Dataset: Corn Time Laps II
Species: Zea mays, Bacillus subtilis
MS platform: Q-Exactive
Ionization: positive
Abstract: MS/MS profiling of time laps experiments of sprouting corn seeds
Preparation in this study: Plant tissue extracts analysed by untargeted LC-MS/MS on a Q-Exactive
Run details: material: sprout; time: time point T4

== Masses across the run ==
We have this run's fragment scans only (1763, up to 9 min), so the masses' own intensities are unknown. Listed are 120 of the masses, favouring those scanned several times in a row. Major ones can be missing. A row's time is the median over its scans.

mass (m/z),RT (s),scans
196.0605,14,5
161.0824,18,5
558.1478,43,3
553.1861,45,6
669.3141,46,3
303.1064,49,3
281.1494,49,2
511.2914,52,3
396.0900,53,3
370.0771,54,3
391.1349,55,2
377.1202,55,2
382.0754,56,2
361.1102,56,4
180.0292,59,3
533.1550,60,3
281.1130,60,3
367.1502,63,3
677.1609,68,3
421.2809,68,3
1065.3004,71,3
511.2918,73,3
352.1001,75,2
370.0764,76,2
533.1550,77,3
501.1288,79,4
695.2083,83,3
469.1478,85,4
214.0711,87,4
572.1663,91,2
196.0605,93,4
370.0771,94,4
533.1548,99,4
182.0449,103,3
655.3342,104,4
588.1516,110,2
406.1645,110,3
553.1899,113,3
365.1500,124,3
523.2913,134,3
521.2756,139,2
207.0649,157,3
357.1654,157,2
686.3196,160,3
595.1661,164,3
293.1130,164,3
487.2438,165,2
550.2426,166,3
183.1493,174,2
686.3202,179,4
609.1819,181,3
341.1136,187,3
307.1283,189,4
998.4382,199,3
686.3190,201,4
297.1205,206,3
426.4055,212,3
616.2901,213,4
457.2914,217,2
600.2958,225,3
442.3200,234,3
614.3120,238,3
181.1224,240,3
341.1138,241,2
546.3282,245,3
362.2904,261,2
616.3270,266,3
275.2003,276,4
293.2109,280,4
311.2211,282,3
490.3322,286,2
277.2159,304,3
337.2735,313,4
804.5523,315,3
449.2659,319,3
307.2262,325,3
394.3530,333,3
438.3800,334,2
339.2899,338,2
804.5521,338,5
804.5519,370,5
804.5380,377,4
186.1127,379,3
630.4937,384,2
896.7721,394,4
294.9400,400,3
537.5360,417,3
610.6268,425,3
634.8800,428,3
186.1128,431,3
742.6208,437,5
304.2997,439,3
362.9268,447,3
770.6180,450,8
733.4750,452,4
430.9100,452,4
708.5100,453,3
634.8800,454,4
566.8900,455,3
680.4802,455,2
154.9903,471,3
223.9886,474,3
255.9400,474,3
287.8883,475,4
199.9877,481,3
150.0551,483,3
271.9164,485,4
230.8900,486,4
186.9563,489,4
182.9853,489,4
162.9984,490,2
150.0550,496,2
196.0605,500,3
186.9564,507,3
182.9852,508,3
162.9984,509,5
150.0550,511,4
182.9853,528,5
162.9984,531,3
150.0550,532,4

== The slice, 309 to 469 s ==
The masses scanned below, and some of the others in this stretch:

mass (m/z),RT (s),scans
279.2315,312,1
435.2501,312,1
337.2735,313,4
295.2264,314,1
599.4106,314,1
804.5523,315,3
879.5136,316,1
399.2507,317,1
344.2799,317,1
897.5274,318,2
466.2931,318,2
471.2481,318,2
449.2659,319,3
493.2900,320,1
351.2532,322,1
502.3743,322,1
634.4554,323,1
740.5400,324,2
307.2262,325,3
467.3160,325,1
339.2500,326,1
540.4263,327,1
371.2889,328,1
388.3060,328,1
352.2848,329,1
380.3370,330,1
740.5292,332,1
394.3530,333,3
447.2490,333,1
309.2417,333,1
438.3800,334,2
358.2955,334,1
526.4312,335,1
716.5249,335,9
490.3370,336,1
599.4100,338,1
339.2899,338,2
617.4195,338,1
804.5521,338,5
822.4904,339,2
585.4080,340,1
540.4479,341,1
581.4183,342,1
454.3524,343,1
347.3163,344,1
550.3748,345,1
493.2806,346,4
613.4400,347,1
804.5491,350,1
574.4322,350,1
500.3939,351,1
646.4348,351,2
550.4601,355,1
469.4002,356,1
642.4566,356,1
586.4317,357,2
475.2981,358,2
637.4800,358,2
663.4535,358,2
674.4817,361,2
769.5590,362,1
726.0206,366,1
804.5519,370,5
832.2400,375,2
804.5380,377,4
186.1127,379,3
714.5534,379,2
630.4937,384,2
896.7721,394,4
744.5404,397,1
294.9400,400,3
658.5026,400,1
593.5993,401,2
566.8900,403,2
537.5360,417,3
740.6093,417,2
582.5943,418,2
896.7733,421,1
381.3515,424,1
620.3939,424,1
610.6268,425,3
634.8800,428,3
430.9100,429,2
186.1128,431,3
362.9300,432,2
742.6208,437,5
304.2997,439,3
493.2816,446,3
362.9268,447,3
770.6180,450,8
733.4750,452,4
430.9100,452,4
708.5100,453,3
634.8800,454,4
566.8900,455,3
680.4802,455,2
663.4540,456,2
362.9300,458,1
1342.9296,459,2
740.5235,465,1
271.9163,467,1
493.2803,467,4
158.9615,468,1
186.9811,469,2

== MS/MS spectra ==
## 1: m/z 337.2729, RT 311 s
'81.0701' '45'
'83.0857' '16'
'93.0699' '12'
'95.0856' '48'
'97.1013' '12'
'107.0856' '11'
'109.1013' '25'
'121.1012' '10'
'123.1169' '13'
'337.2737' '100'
Ion formula C21H37O3+; adduct and structure open. (p = 1.00).
Fragment ions:
m/z 81.0701 C6H9+
m/z 83.0857 C6H11+
m/z 93.0699 C7H9+
m/z 95.0856 C7H11+
m/z 97.1013 C7H13+
m/z 107.0856 C8H11+
m/z 109.1013 C8H13+
m/z 121.1012 C9H13+
m/z 123.1169 C9H15+
m/z 337.2737 C21H37O3+ (precursor)

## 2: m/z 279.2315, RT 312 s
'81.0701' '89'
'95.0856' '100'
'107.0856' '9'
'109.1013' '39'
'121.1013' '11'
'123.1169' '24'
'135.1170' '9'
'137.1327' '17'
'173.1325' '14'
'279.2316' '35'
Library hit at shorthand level: FA 18:3 | C18H30O2 | [M+H]+. Class: fatty acid.
Fragment ions:
m/z 81.0701 C6H9+
m/z 95.0856 C7H11+
m/z 107.0856 C8H11+
m/z 109.1013 C8H13+
m/z 121.1013 C9H13+
m/z 123.1169 C9H15+
m/z 135.1170 C10H15+
m/z 137.1327 C10H17+
m/z 279.2316 C18H31O2+ (precursor)

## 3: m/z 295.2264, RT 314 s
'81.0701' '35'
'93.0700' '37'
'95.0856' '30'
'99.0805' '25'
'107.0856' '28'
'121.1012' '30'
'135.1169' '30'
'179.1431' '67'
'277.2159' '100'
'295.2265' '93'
Ion formula C18H31O3+; adduct and structure open. (p = 1.00).
Fragment ions:
m/z 81.0701 C6H9+
m/z 93.0700 C7H9+
m/z 95.0856 C7H11+
m/z 99.0805 C6H11O+
m/z 107.0856 C8H11+
m/z 121.1012 C9H13+
m/z 135.1169 C10H15+
m/z 179.1431 C12H19O+
m/z 277.2159 C18H29O2+
m/z 295.2265 C18H31O3+ (precursor)

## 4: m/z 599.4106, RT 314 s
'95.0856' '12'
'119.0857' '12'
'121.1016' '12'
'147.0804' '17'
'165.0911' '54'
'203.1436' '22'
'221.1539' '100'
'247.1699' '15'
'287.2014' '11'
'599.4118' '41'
Tentative composition C40H55O4+. (p = 0.81).
Fragment ions:
m/z 95.0856 C7H11+
m/z 119.0857 C9H11+
m/z 121.1016 C9H13+
m/z 147.0804 C10H11O+
m/z 165.0911 C10H13O2+
m/z 203.1436 C14H19O+
m/z 221.1539 C14H21O2+
m/z 247.1699 C16H23O2+
m/z 287.2014 C19H27O2+
m/z 599.4118 C40H55O4+ (precursor)

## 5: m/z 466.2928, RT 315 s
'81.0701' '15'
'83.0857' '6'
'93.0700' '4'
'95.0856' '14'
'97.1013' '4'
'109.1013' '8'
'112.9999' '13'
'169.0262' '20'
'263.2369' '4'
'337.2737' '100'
Tentatively CCCCCC=CCC=CCCCCCCCC(=O)OCC(O)COP(=O)(O)OC or a related isomer (C22H41O7P, [M+NH4]+). (p = 0.52). Likely class: Glycerophospholipids.
Fragment ions:
m/z 81.0701 C6H9+
m/z 83.0857 C6H11+
m/z 93.0700 C7H9+
m/z 95.0856 C7H11+
m/z 109.1013 C8H13+
m/z 112.9999 CH6O4P+
m/z 169.0262 C4H10O5P+
m/z 263.2369 C18H31O+
m/z 337.2737 C21H37O3+

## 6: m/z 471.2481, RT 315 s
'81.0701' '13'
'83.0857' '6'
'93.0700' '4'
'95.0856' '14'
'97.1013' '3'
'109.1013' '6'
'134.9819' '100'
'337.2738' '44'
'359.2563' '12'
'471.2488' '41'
Comes out with scan 5, and the two masses fit one molecule, C22H41O7P, as [M+NH4]+ there and [M+Na]+ here. So this ion is probably C22H41NaO7P+.
Fragment ions:
m/z 81.0701 C6H9+
m/z 83.0857 C6H11+
m/z 93.0700 C7H9+
m/z 95.0856 C7H11+
m/z 109.1013 C8H13+
m/z 134.9819 CH5NaO4P+
m/z 337.2738 C21H37O3+
m/z 359.2563 C21H36NaO3+
m/z 471.2488 C22H41NaO7P+ (precursor)
Candidates for C22H41O7P [M+Na]+, with the chance of each:
CCCCCC=CCC=CCCCCCCCC(=O)OCC(O)COP(=O)(O)OC: 0.43
CCCCCC=CCC=CCCCCCCCC(=O)OC(CO)COP(=O)(O)OC (in silico): 0.06
something else: 0.51

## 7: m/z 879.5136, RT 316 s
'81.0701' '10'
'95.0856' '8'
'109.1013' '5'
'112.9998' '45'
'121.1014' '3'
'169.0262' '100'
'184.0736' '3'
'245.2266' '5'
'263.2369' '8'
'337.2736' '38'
Low-mass fragments fit 95.0856 C7H11+, 81.0701 C6H9+. No confident formula. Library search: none.

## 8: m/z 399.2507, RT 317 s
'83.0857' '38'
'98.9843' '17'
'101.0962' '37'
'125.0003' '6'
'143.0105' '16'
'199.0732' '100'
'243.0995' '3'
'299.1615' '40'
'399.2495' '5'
Level 2: Tri(butoxyethyl)phosphate | C18H39O7P | [M+H]+ | CCCCOCCOP(=O)(OCCOCCCC)OCCOCCCC. (Organic acids and derivatives / Organic phosphoric acids and derivatives).
Fragment ions:
m/z 83.0857 C6H11+
m/z 98.9843 H4O4P+
m/z 101.0962 C6H13O+ (piece *CCOCCCC)
m/z 125.0003 C2H6O4P+
m/z 143.0105 C2H8O5P+
m/z 199.0732 C6H16O5P+
m/z 243.0995 C8H20O6P+
m/z 299.1615 C12H28O6P+ (piece *OP(=O)(OCCOCCCC)OCCOCCCC)
m/z 399.2495 C18H40O7P+ (precursor)

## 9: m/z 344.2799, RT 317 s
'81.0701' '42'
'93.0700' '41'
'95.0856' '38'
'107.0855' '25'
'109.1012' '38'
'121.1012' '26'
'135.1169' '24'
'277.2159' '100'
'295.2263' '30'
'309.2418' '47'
Likely formula C19H34O4 ([M+NH4]+, ion C19H38NO4+). (p = 0.97). Likely class: Fatty Acyls.
Fragment ions:
m/z 81.0701 C6H9+
m/z 93.0700 C7H9+
m/z 95.0856 C7H11+
m/z 107.0855 C8H11+
m/z 109.1012 C8H13+
m/z 121.1012 C9H13+
m/z 135.1169 C10H15+
m/z 277.2159 C18H29O2+
m/z 295.2263 C18H31O3+
m/z 309.2418 C19H33O3+

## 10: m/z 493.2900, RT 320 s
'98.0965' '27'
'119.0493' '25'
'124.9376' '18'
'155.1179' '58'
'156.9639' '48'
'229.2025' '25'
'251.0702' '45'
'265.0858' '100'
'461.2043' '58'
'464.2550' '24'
Low-mass fragments fit 155.1179 C8H15N2O+, 98.0965 C6H12N+. No confident formula. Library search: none.

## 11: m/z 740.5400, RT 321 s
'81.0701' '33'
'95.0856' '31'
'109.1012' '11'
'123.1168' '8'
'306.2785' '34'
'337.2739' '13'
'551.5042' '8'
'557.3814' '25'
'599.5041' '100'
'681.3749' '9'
Low-mass fragments fit 123.1168 C9H15+, 109.1012 C8H13+, 95.0856 C7H11+, 81.0701 C6H9+. No confident formula. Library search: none.

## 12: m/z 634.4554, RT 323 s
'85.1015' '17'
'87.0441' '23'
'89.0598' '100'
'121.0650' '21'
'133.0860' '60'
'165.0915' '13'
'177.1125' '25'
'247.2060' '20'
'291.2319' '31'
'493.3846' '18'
C33H60O10, [M+NH4]+: Nonoxynol-9 or an isomer (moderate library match). CCCCCCCCCc1ccc(OCCOCCOCCOCCOCCOCCOCCOCCOCCO)cc1. Compound class: Benzenoids / Phenol ethers.
Fragment ions:
m/z 85.1015 C6H13+
m/z 87.0441 C4H7O2+
m/z 89.0598 C4H9O2+
m/z 121.0650 C8H9O+
m/z 133.0860 C6H13O3+
m/z 165.0915 C10H13O2+
m/z 177.1125 C8H17O4+
m/z 247.2060 C17H27O+
m/z 291.2319 C19H31O2+

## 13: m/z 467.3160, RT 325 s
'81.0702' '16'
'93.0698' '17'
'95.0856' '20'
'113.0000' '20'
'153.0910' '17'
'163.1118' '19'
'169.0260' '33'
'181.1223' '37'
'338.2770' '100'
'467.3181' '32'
Low-mass fragments fit 163.1118 C11H15O+, 95.0856 C7H11+, 93.0698 C7H9+, 81.0702 C6H9+. No confident formula. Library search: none.

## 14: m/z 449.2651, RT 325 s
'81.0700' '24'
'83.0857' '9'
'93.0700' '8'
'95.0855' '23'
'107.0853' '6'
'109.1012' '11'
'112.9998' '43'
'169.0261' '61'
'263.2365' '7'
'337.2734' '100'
Elutes with scan 5, and together they fit one molecule, C22H41O7P, as [M+NH4]+ there and [M+H]+ here. That would make the ion C22H42O7P+.
Fragment ions:
m/z 81.0700 C6H9+
m/z 83.0857 C6H11+
m/z 93.0700 C7H9+
m/z 95.0855 C7H11+
m/z 107.0853 C8H11+
m/z 109.1012 C8H13+
m/z 112.9998 CH6O4P+
m/z 169.0261 C4H10O5P+
m/z 263.2365 C18H31O+
m/z 337.2734 C21H37O3+
Candidates for C22H41O7P [M+H]+, with the chance of each:
CCCCCC=CCC=CCCCCCCCC(=O)OCC(O)COP(=O)(O)OC: 0.44
CCCCCC=CCC=CCCCCCCCC(=O)OC(CO)COP(=O)(O)OC (in silico): 0.05
something else: 0.51

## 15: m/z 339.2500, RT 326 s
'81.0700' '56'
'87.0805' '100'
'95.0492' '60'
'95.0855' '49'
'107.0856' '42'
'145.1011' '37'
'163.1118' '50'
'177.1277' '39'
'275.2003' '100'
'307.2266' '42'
Low-mass fragments fit 107.0856 C8H11+, 95.0855 C7H11+, 95.0492 C6H7O+, 87.0805 C5H11O+, 81.0700 C6H9+. No confident formula. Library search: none.

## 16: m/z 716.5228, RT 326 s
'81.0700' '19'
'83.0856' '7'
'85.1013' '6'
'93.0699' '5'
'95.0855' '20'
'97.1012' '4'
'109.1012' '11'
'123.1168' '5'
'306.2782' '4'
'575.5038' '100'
Level 3: PE 34:2 | C39H74NO8P | [M+H]+.
Fragment ions:
m/z 81.0700 C6H9+
m/z 83.0856 C6H11+
m/z 85.1013 C6H13+
m/z 93.0699 C7H9+
m/z 95.0855 C7H11+
m/z 97.1012 C7H13+
m/z 109.1012 C8H13+
m/z 123.1168 C9H15+
m/z 575.5038 C37H67O4+

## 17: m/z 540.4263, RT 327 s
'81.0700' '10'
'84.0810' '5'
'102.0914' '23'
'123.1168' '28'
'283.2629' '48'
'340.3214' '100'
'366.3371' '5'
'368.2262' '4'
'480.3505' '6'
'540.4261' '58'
Likely formula C31H57NO6 ([M+H]+, ion C31H58NO6+). (p = 0.96). Likely class: Fatty Acyls.
Fragment ions:
m/z 81.0700 C6H9+
m/z 84.0810 C5H10N+
m/z 102.0914 C5H12NO+
m/z 123.1168 C9H15+
m/z 283.2629 C18H35O2+
m/z 340.3214 C21H42NO2+
m/z 366.3371 C23H44NO2+
m/z 540.4261 C31H58NO6+ (precursor)
Candidates for C31H57NO6 [M+H]+, with the chance of each:
CCCCCCCCCCCCCCCC(=O)OCCN1C(C)(C)CC(OC(=O)CCC(=O)O)CC1(C)C (in silico): 0.23
something else: 0.77

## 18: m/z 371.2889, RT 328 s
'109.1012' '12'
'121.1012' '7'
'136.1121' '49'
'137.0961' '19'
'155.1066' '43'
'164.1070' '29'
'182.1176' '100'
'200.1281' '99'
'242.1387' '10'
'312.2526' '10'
Likely formula C20H35NO4 ([M+NH4]+, ion C20H39N2O4+). (p = 0.98). Likely class: Fatty Acyls.
Fragment ions:
m/z 109.1012 C8H13+
m/z 121.1012 C9H13+
m/z 136.1121 C9H14N+
m/z 137.0961 C9H13O+
m/z 155.1066 C9H15O2+
m/z 164.1070 C10H14NO+
m/z 182.1176 C10H16NO2+
m/z 200.1281 C10H18NO3+
m/z 242.1387 C12H20NO4+
m/z 312.2526 C18H34NO3+

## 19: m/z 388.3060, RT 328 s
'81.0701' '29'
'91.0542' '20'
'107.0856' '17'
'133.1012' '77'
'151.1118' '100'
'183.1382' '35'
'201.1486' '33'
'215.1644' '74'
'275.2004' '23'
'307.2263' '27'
Likely formula C21H38O5 ([M+NH4]+, ion C21H42NO5+). (p = 0.81).
Fragment ions:
m/z 81.0701 C6H9+
m/z 91.0542 C7H7+
m/z 107.0856 C8H11+
m/z 133.1012 C10H13+
m/z 151.1118 C10H15O+
m/z 183.1382 C11H19O2+
m/z 201.1486 C11H21O3+
m/z 215.1644 C12H23O3+
m/z 275.2004 C18H27O2+
m/z 307.2263 C19H31O3+

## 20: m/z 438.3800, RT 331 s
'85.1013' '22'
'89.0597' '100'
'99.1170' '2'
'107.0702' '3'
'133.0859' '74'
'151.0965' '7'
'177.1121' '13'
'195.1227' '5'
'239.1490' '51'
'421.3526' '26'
Likely formula C23H48O6 ([M+NH4]+, ion C23H52NO6+). (p = 0.99). Likely class: Organooxygen compounds.
Fragment ions:
m/z 85.1013 C6H13+
m/z 151.0965 C6H15O4+
m/z 195.1227 C8H19O5+
m/z 239.1490 C10H23O6+
m/z 421.3526 C23H49O6+

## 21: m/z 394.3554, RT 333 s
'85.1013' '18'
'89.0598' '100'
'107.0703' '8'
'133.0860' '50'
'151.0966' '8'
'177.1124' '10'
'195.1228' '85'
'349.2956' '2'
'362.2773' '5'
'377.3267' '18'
Likely formula C21H44O5 ([M+NH4]+, ion C21H48NO5+). (p = 0.97). Likely class: Organooxygen compounds.
Fragment ions:
m/z 85.1013 C6H13+
m/z 107.0703 C4H11O3+
m/z 151.0966 C6H15O4+
m/z 195.1228 C8H19O5+
m/z 377.3267 C21H45O5+
Candidates for C21H44O5 [M+NH4]+, with the chance of each:
2-[2-[2-(2-tridecoxyethoxy)ethoxy]ethoxy]ethanol, CCCCCCCCCCCCCOCCOCCOCCOCCO: 0.13
2-[2-[2-(2-tridecan-7-yloxyethoxy)ethoxy]ethoxy]ethanol, CCCCCCC(CCCCCC)OCCOCCOCCOCCO: 0.06
CCCCCCCCCCCC(C)OCCOCCOCCOCCO (in silico): 0.04
something else: 0.77

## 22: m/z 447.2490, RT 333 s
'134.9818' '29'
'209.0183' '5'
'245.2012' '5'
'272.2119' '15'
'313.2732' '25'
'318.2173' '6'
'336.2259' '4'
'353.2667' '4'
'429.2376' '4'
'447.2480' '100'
Tentatively CCCCCCCCCCCCCCCC(=O)OCC(O)COP(=O)(O)OC or a related isomer (C20H41O7P, [M+Na]+). (p = 0.61). Likely class: Glycerophospholipids.
Fragment ions:
m/z 134.9818 CH5NaO4P+
m/z 209.0183 C4H11NaO6P+
m/z 313.2732 C19H37O3+
m/z 353.2667 C19H38NaO4+
m/z 429.2376 C20H39NaO6P+
m/z 447.2480 C20H41NaO7P+ (precursor)

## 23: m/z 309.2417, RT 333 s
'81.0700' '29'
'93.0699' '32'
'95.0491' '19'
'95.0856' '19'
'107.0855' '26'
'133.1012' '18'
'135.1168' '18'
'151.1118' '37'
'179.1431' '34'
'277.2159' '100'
Ion formula C19H33O3+; adduct and structure open. (p = 1.00).
Fragment ions:
m/z 81.0700 C6H9+
m/z 93.0699 C7H9+
m/z 95.0491 C6H7O+
m/z 95.0856 C7H11+
m/z 107.0855 C8H11+
m/z 133.1012 C10H13+
m/z 135.1168 C10H15+
m/z 151.1118 C10H15O+
m/z 179.1431 C12H19O+
m/z 277.2159 C18H29O2+

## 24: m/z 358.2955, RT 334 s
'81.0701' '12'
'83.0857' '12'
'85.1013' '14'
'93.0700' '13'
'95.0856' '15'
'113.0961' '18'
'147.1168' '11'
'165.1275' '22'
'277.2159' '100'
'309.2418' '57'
Ion formula C20H40NO4+; adduct and structure open. (p = 0.96).
Fragment ions:
m/z 81.0701 C6H9+
m/z 83.0857 C6H11+
m/z 85.1013 C6H13+
m/z 93.0700 C7H9+
m/z 95.0856 C7H11+
m/z 113.0961 C7H13O+
m/z 147.1168 C11H15+
m/z 165.1275 C11H17O+
m/z 277.2159 C18H29O2+
m/z 309.2418 C19H33O3+

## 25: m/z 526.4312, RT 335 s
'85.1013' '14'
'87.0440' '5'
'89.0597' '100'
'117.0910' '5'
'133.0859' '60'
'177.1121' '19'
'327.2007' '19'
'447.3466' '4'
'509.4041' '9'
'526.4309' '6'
Likely formula C27H56O8 ([M+NH4]+, ion C27H60NO8+). (p = 0.97). Likely class: Organooxygen compounds.
Fragment ions:
m/z 85.1013 C6H13+
m/z 87.0440 C4H7O2+
m/z 117.0910 C6H13O2+
m/z 327.2007 C14H31O8+
m/z 509.4041 C27H57O8+
m/z 526.4309 C27H60NO8+ (precursor)
Candidates for C27H56O8 [M+NH4]+, with the chance of each:
CCCCCCCCCCCCCOCCOCCOCCOCCOCCOCCOCCO: 0.19
CCCCCCCCCCCC(C)OCCOCCOCCOCCOCCOCCOCCO (in silico): 0.10
something else: 0.71

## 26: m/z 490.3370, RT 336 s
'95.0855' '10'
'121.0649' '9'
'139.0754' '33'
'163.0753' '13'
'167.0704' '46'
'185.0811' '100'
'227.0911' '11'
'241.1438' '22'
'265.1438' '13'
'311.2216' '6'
Likely formula C25H44O8 ([M+NH4]+, ion C25H48NO8+). (p = 0.92). Likely class: Carboxylic acids and derivatives.
Fragment ions:
m/z 95.0855 C7H11+
m/z 121.0649 C8H9O+
m/z 139.0754 C8H11O2+
m/z 163.0753 C10H11O2+
m/z 167.0704 C9H11O3+
m/z 185.0811 C9H13O4+
m/z 227.0911 C11H15O5+
m/z 241.1438 C13H21O4+
m/z 265.1438 C15H21O4+
m/z 311.2216 C18H31O4+

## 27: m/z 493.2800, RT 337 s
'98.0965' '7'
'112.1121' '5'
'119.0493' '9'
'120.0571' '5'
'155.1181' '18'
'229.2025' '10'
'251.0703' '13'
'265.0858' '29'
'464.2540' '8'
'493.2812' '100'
Tentatively O=C1C2c3cc(ccc3OC2c2ccc(O)cc2)C2CC(O)=NCCCN1CCCCNCCCN2 or a related isomer (C28H36N4O4, [M+H]+). (p = 0.52). Likely class: 2-arylbenzofuran flavonoids.
Fragment ions:
m/z 98.0965 C6H12N+
m/z 112.1121 C7H14N+
m/z 119.0493 C8H7O+
m/z 120.0571 C8H8O+•
m/z 155.1181 C8H15N2O+
m/z 229.2025 C11H25N4O+
m/z 251.0703 C16H11O3+
m/z 265.0858 C17H13O3+
m/z 464.2540 C27H34N3O4+
m/z 493.2812 C28H37N4O4+ (precursor)
Candidates for C28H36N4O4 [M+H]+, with the chance of each:
O=C1C2c3cc(ccc3OC2c2ccc(O)cc2)C2CC(O)=NCCCN1CCCCNCCCN2: 0.35
O=C1CC2NCCCNCCCCN(CCCN1)C(=O)C=Cc1ccc(O)c(c1)Oc1ccc2cc1: 0.12
O=C1CC2NCCCNCCCCN(CCCN1)C(=O)C1c3c(cccc32)OC1c1ccc(O)cc1: 0.11
O=C1CC2NCCCCNCCCN(CCCN1)C(=O)C1c3cc2ccc3OC1c1ccc(O)cc1: 0.06
something else: 0.36

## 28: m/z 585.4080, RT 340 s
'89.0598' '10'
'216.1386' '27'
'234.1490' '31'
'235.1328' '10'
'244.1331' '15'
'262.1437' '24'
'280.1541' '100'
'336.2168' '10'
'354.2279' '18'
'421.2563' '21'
Low-mass fragments fit 89.0598 C4H9O2+. No confident formula. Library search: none.

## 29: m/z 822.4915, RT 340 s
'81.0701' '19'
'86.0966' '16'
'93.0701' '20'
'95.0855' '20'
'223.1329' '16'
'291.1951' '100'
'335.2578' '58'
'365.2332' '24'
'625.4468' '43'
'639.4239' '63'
Low-mass fragments fit 95.0855 C7H11+, 93.0701 C7H9+, 86.0966 C5H12N+, 81.0701 C6H9+. Commonly read as 86.0966 (leucine or isoleucine immonium), though other structures fit. No confident formula. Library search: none.

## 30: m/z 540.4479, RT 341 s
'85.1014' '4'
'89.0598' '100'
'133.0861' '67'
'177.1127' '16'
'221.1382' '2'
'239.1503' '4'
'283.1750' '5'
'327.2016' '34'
Tentatively CCCCCCCCCCCCCCOCCOCCOCCOCCOCCOCCOCCO or a related isomer (C28H58O8, [M+NH4]+). (p = 0.61). Likely class: Organooxygen compounds.
Fragment ions:
m/z 283.1750 C12H27O7+
m/z 327.2016 C14H31O8+

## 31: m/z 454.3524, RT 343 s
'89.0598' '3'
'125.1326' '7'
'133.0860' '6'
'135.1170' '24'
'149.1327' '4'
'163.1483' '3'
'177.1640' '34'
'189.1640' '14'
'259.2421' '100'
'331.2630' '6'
Likely formula C26H44O5 ([M+NH4]+, ion C26H48NO5+). (p = 0.96). Likely class: Prenol lipids.
Fragment ions:
m/z 125.1326 C9H17+
m/z 135.1170 C10H15+
m/z 177.1640 C13H21+
m/z 189.1640 C14H21+
m/z 259.2421 C19H31+
Candidates for C26H44O5 [M+NH4]+, with the chance of each:
CC(C)C1=CC2CCC3C(C)(C(=O)OCCOCCOCCO)CCCC3(C)C2CC1 (in silico): 0.12
something else: 0.88

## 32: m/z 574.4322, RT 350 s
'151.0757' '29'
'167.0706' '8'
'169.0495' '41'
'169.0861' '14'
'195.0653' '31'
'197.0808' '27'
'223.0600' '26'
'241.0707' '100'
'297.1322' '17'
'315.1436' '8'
Likely formula C31H56O8 ([M+NH4]+, ion C31H60NO8+). (p = 0.92).
Fragment ions:
m/z 151.0757 C9H11O2+
m/z 167.0706 C9H11O3+
m/z 169.0495 C8H9O4+
m/z 169.0861 C9H13O3+
m/z 195.0653 C10H11O4+
m/z 197.0808 C10H13O4+
m/z 223.0600 C11H11O5+
m/z 241.0707 C11H13O6+
m/z 297.1322 C15H21O6+
m/z 315.1436 C15H23O7+

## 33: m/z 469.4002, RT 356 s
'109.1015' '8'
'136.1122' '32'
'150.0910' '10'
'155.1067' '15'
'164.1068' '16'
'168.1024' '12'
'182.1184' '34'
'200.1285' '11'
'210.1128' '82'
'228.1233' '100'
Tentative composition C27H53N2O4+. Another ion of the same compound would help confirm this. (p = 0.65).
Fragment ions:
m/z 109.1015 C8H13+
m/z 136.1122 C9H14N+
m/z 150.0910 C9H12NO+
m/z 155.1067 C9H15O2+
m/z 164.1068 C10H14NO+
m/z 168.1024 C9H14NO2+
m/z 182.1184 C10H16NO2+
m/z 200.1285 C10H18NO3+
m/z 210.1128 C11H16NO3+
m/z 228.1233 C11H18NO4+

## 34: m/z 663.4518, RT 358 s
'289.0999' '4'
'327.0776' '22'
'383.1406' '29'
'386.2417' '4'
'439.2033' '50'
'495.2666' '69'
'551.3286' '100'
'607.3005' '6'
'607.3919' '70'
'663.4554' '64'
Putatively Tris(2,4-di-tert-butylphenyl)phosphate (C42H63O4P, [M+H]+): CC(C)(C)c1ccc(OP(=O)(Oc2ccc(C(C)(C)C)cc2C(C)(C)C)Oc2ccc(C(C)(C)C)cc2C(C)(C)C)c(C(C)(C)C)c1. Compound class: Organic acids and derivatives > Organic phosphoric acids and derivatives.
Fragment ions:
m/z 383.1406 C22H24O4P+
m/z 439.2033 C26H32O4P+
m/z 495.2666 C30H40O4P+
m/z 551.3286 C34H48O4P+
m/z 607.3919 C38H56O4P+
m/z 663.4554 C42H64O4P+ (precursor)

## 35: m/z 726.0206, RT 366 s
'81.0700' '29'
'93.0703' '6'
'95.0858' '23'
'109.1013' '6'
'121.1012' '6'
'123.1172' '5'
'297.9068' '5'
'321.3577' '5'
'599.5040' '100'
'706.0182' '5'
Low-mass fragments fit 121.1012 C9H13+, 109.1013 C8H13+, 95.0858 C7H11+, 93.0703 C7H9+, 81.0700 C6H9+. No confident formula. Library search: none.

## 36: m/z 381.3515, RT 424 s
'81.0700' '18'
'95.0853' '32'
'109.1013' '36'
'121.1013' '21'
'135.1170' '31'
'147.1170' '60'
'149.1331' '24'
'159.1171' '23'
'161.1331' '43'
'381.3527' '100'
Likely formula C28H46O ([M+H-H2O]+, ion C28H45+). (p = 0.70). Likely class: Steroids and steroid derivatives.
Fragment ions:
m/z 81.0700 C6H9+
m/z 95.0853 C7H11+
m/z 109.1013 C8H13+
m/z 121.1013 C9H13+
m/z 135.1170 C10H15+
m/z 147.1170 C11H15+
m/z 149.1331 C11H17+
m/z 159.1171 C12H15+
m/z 161.1331 C12H17+
m/z 381.3527 C28H45+ (precursor)
Candidates for C28H46O [M+H-H2O]+, with the chance of each:
24-Methylenecholesterol, C=C(CCC(C)C1CCC2C3CC=C4CC(O)CCC4(C)C3CCC12C)C(C)C: 0.12
something else: 0.88

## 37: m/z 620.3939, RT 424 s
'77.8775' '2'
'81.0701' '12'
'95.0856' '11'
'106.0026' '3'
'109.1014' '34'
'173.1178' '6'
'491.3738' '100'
Tentative composition C31H59NO9P+. (p = 0.66).
Fragment ions:
m/z 81.0701 C6H9+
m/z 95.0856 C7H11+
m/z 109.1014 C8H13+
m/z 173.1178 C9H17O3+
m/z 491.3738 C30H51O5+
Candidates for C31H55O9P [M+NH4]+, with the chance of each:
CCCCCC=CCC=CCCCCCCCC(=O)OCC(COP(=O)(O)OC)OC(=O)CCCCCCCC=O (in silico): 0.13
CCCCCC=CCC=CCCCCCCCC(=O)OC(COC(=O)CCCCCCCC=O)COP(=O)(O)OC (in silico): 0.03
something else: 0.84

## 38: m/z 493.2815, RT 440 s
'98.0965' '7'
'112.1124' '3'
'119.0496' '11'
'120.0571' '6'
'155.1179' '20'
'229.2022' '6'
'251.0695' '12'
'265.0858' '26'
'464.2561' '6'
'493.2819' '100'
Tentatively O=C1C2c3cc(ccc3OC2c2ccc(O)cc2)C2CC(O)=NCCCN1CCCCNCCCN2 or a related isomer (C28H36N4O4, [M+H]+). (p = 0.52). Likely class: 2-arylbenzofuran flavonoids.
Fragment ions:
m/z 98.0965 C6H12N+
m/z 112.1124 C7H14N+
m/z 119.0496 C8H7O+
m/z 120.0571 C8H8O+•
m/z 155.1179 C8H15N2O+
m/z 229.2022 C11H25N4O+
m/z 251.0695 C16H11O3+
m/z 265.0858 C17H13O3+
m/z 464.2561 C27H34N3O4+
m/z 493.2819 C28H37N4O4+ (precursor)
Candidates for C28H36N4O4 [M+H]+, with the chance of each:
O=C1C2c3cc(ccc3OC2c2ccc(O)cc2)C2CC(O)=NCCCN1CCCCNCCCN2: 0.35
O=C1CC2NCCCNCCCCN(CCCN1)C(=O)C=Cc1ccc(O)c(c1)Oc1ccc2cc1: 0.12
O=C1CC2NCCCNCCCCN(CCCN1)C(=O)C1c3c(cccc32)OC1c1ccc(O)cc1: 0.11
O=C1CC2NCCCCNCCCN(CCCN1)C(=O)C1c3cc2ccc3OC1c1ccc(O)cc1: 0.06
something else: 0.36

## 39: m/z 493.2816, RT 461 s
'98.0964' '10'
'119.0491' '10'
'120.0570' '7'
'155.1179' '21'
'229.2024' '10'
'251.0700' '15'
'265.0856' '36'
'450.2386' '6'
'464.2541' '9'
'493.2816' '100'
Tentatively O=C1C2c3cc(ccc3OC2c2ccc(O)cc2)C2CC(O)=NCCCN1CCCCNCCCN2 or a related isomer (C28H36N4O4, [M+H]+). (p = 0.52). Likely class: 2-arylbenzofuran flavonoids.
Fragment ions:
m/z 98.0964 C6H12N+
m/z 119.0491 C8H7O+
m/z 120.0570 C8H8O+•
m/z 155.1179 C8H15N2O+
m/z 229.2024 C11H25N4O+
m/z 251.0700 C16H11O3+
m/z 265.0856 C17H13O3+
m/z 450.2386 C26H32N3O4+
m/z 464.2541 C27H34N3O4+
m/z 493.2816 C28H37N4O4+ (precursor)
Candidates for C28H36N4O4 [M+H]+, with the chance of each:
O=C1C2c3cc(ccc3OC2c2ccc(O)cc2)C2CC(O)=NCCCN1CCCCNCCCN2: 0.35
O=C1CC2NCCCNCCCCN(CCCN1)C(=O)C=Cc1ccc(O)c(c1)Oc1ccc2cc1: 0.12
O=C1CC2NCCCNCCCCN(CCCN1)C(=O)C1c3c(cccc32)OC1c1ccc(O)cc1: 0.11
O=C1CC2NCCCCNCCCN(CCCN1)C(=O)C1c3cc2ccc3OC1c1ccc(O)cc1: 0.06
something else: 0.36

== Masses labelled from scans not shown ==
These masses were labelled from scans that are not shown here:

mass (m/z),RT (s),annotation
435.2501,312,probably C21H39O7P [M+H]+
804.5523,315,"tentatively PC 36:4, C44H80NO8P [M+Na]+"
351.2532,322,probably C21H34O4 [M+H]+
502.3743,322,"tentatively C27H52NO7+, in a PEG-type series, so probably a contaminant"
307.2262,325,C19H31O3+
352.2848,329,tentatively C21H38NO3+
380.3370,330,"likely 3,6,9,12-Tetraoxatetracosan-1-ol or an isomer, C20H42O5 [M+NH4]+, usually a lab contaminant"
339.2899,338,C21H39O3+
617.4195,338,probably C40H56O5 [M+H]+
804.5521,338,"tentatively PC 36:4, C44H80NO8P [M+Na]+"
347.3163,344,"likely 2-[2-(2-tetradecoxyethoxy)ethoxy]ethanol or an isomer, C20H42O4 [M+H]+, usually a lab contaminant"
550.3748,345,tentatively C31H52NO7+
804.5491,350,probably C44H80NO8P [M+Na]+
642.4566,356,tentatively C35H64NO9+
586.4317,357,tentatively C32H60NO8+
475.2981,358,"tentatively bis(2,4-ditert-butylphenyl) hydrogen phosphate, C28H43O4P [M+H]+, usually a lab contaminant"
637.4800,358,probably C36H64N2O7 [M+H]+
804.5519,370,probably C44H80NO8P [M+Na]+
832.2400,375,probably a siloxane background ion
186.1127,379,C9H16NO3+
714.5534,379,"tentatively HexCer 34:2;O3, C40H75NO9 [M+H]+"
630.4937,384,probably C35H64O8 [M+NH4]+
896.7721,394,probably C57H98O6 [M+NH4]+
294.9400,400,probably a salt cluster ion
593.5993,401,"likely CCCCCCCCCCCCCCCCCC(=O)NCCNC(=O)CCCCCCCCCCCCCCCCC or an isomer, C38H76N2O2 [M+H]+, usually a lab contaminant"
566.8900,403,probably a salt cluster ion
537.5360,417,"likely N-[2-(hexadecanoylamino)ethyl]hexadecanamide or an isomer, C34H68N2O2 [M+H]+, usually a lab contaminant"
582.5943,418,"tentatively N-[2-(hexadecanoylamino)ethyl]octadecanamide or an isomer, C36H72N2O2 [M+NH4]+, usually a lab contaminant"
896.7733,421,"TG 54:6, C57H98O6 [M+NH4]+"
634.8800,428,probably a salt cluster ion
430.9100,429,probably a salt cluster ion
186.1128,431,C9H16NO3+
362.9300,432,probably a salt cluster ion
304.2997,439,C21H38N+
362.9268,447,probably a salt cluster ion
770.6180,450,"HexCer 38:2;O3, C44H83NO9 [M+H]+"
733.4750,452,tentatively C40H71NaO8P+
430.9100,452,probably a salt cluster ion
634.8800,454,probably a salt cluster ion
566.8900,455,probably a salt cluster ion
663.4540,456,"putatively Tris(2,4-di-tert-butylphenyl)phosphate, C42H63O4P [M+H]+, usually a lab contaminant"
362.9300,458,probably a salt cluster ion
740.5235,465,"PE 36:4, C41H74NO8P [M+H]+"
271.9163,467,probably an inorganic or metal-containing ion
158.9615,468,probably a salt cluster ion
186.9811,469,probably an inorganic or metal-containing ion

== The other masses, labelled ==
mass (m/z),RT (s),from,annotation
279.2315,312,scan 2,"putatively FA 18:3, C18H30O2 [M+H]+"
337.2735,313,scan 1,C21H37O3+
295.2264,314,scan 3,C18H31O3+
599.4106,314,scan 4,tentatively C40H55O4+
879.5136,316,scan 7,unassigned
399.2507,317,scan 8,"putatively Tri(butoxyethyl)phosphate, C18H39O7P [M+H]+, usually a lab contaminant"
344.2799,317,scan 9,probably C19H34O4 [M+NH4]+
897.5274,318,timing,probably [2M+H]+ of the molecule that gives 466.2931 (tentatively CCCCCC=CCC=CCCCCCCCC(=O)OCC(O)COP(=O)(O)OC or an isomer)
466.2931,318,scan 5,"tentatively CCCCCC=CCC=CCCCCCCCC(=O)OCC(O)COP(=O)(O)OC or an isomer, C22H41O7P [M+NH4]+"
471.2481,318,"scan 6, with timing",probably [M+Na]+ of the molecule that gives 466.2931 (tentatively CCCCCC=CCC=CCCCCCCCC(=O)OCC(O)COP(=O)(O)OC or an isomer)
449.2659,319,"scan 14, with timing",probably [M+H]+ of the molecule that gives 466.2931 (tentatively CCCCCC=CCC=CCCCCCCCC(=O)OCC(O)COP(=O)(O)OC or an isomer)
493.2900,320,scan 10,unassigned
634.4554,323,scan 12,"tentatively Nonoxynol-9 or an isomer, C33H60O10 [M+NH4]+, usually a lab contaminant"
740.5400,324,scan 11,unassigned
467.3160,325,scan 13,unassigned
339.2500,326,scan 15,unassigned
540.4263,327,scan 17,probably C31H57NO6 [M+H]+
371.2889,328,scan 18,probably C20H35NO4 [M+NH4]+
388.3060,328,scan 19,probably C21H38O5 [M+NH4]+
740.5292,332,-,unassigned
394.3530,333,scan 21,"probably C21H44O5 [M+NH4]+, in a PEG-type series, so probably a contaminant"
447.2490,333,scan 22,"tentatively CCCCCCCCCCCCCCCC(=O)OCC(O)COP(=O)(O)OC or an isomer, C20H41O7P [M+Na]+"
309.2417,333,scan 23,C19H33O3+
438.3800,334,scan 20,"probably C23H48O6 [M+NH4]+, in a PEG-type series, so probably a contaminant"
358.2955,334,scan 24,C20H40NO4+
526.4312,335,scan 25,"probably C27H56O8 [M+NH4]+, in a PEG-type series, so probably a contaminant"
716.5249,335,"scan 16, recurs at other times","PE 34:2, C39H74NO8P [M+H]+ (perhaps background, or a peak's tail)"
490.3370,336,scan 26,probably C25H44O8 [M+NH4]+
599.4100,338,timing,probably [M+H-H2O]+ of the molecule that gives 617.4195 (C40H56O5)
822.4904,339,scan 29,unassigned
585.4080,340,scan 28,unassigned
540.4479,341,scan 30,"tentatively CCCCCCCCCCCCCCOCCOCCOCCOCCOCCOCCOCCO or an isomer, C28H58O8 [M+NH4]+, usually a lab contaminant"
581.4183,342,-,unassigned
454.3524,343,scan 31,probably C26H44O5 [M+NH4]+
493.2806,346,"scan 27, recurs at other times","tentatively O=C1C2c3cc(ccc3OC2c2ccc(O)cc2)C2CC(O)=NCCCN1CCCCNCCCN2 or an isomer, C28H36N4O4 [M+H]+ (perhaps background, or a peak's tail)"
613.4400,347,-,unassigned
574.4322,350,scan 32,probably C31H56O8 [M+NH4]+
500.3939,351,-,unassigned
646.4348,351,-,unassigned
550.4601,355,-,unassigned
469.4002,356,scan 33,tentatively C27H53N2O4+
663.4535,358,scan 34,"putatively Tris(2,4-di-tert-butylphenyl)phosphate, C42H63O4P [M+H]+, usually a lab contaminant"
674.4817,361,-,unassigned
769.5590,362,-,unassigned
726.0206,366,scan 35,unassigned
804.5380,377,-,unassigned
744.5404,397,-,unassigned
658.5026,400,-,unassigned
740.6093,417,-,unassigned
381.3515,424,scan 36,probably C28H46O [M+H-H2O]+
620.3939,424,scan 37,tentatively C31H59NO9P+
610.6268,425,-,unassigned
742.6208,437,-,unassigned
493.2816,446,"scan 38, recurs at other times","tentatively O=C1C2c3cc(ccc3OC2c2ccc(O)cc2)C2CC(O)=NCCCN1CCCCNCCCN2 or an isomer, C28H36N4O4 [M+H]+ (perhaps background, or a peak's tail)"
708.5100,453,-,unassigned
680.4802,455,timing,"probably [M+NH4]+ of the molecule that gives 663.4540 (putatively Tris(2,4-di-tert-butylphenyl)phosphate), usually a lab contaminant"
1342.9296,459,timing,"probably [2M+NH4]+ of the molecule that gives 663.4540 (putatively Tris(2,4-di-tert-butylphenyl)phosphate), usually a lab contaminant"
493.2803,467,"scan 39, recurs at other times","tentatively O=C1C2c3cc(ccc3OC2c2ccc(O)cc2)C2CC(O)=NCCCN1CCCCNCCCN2 or an isomer, C28H36N4O4 [M+H]+ (perhaps background, or a peak's tail)"

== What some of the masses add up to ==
- At 318 s, 4 masses probably come from one molecule, tentatively CCCCCC=CCC=CCCCCCCCC(=O)OCC(O)COP(=O)(O)OC or an isomer (C22H41O7P): 466.2931 [M+NH4]+, 449.2659 [M+H]+, 471.2481 [M+Na]+ and 897.5274 [2M+H]+.
- At 338 s, 2 masses probably come from one molecule, C40H56O5: 617.4195 [M+H]+ and 599.4100 [M+H-H2O]+.
- At 456 s, 3 masses probably come from one molecule, putatively Tris(2,4-di-tert-butylphenyl)phosphate (C42H63O4P), usually a lab contaminant: 663.4540 [M+H]+, 680.4802 [M+NH4]+ and 1342.9296 [2M+NH4]+.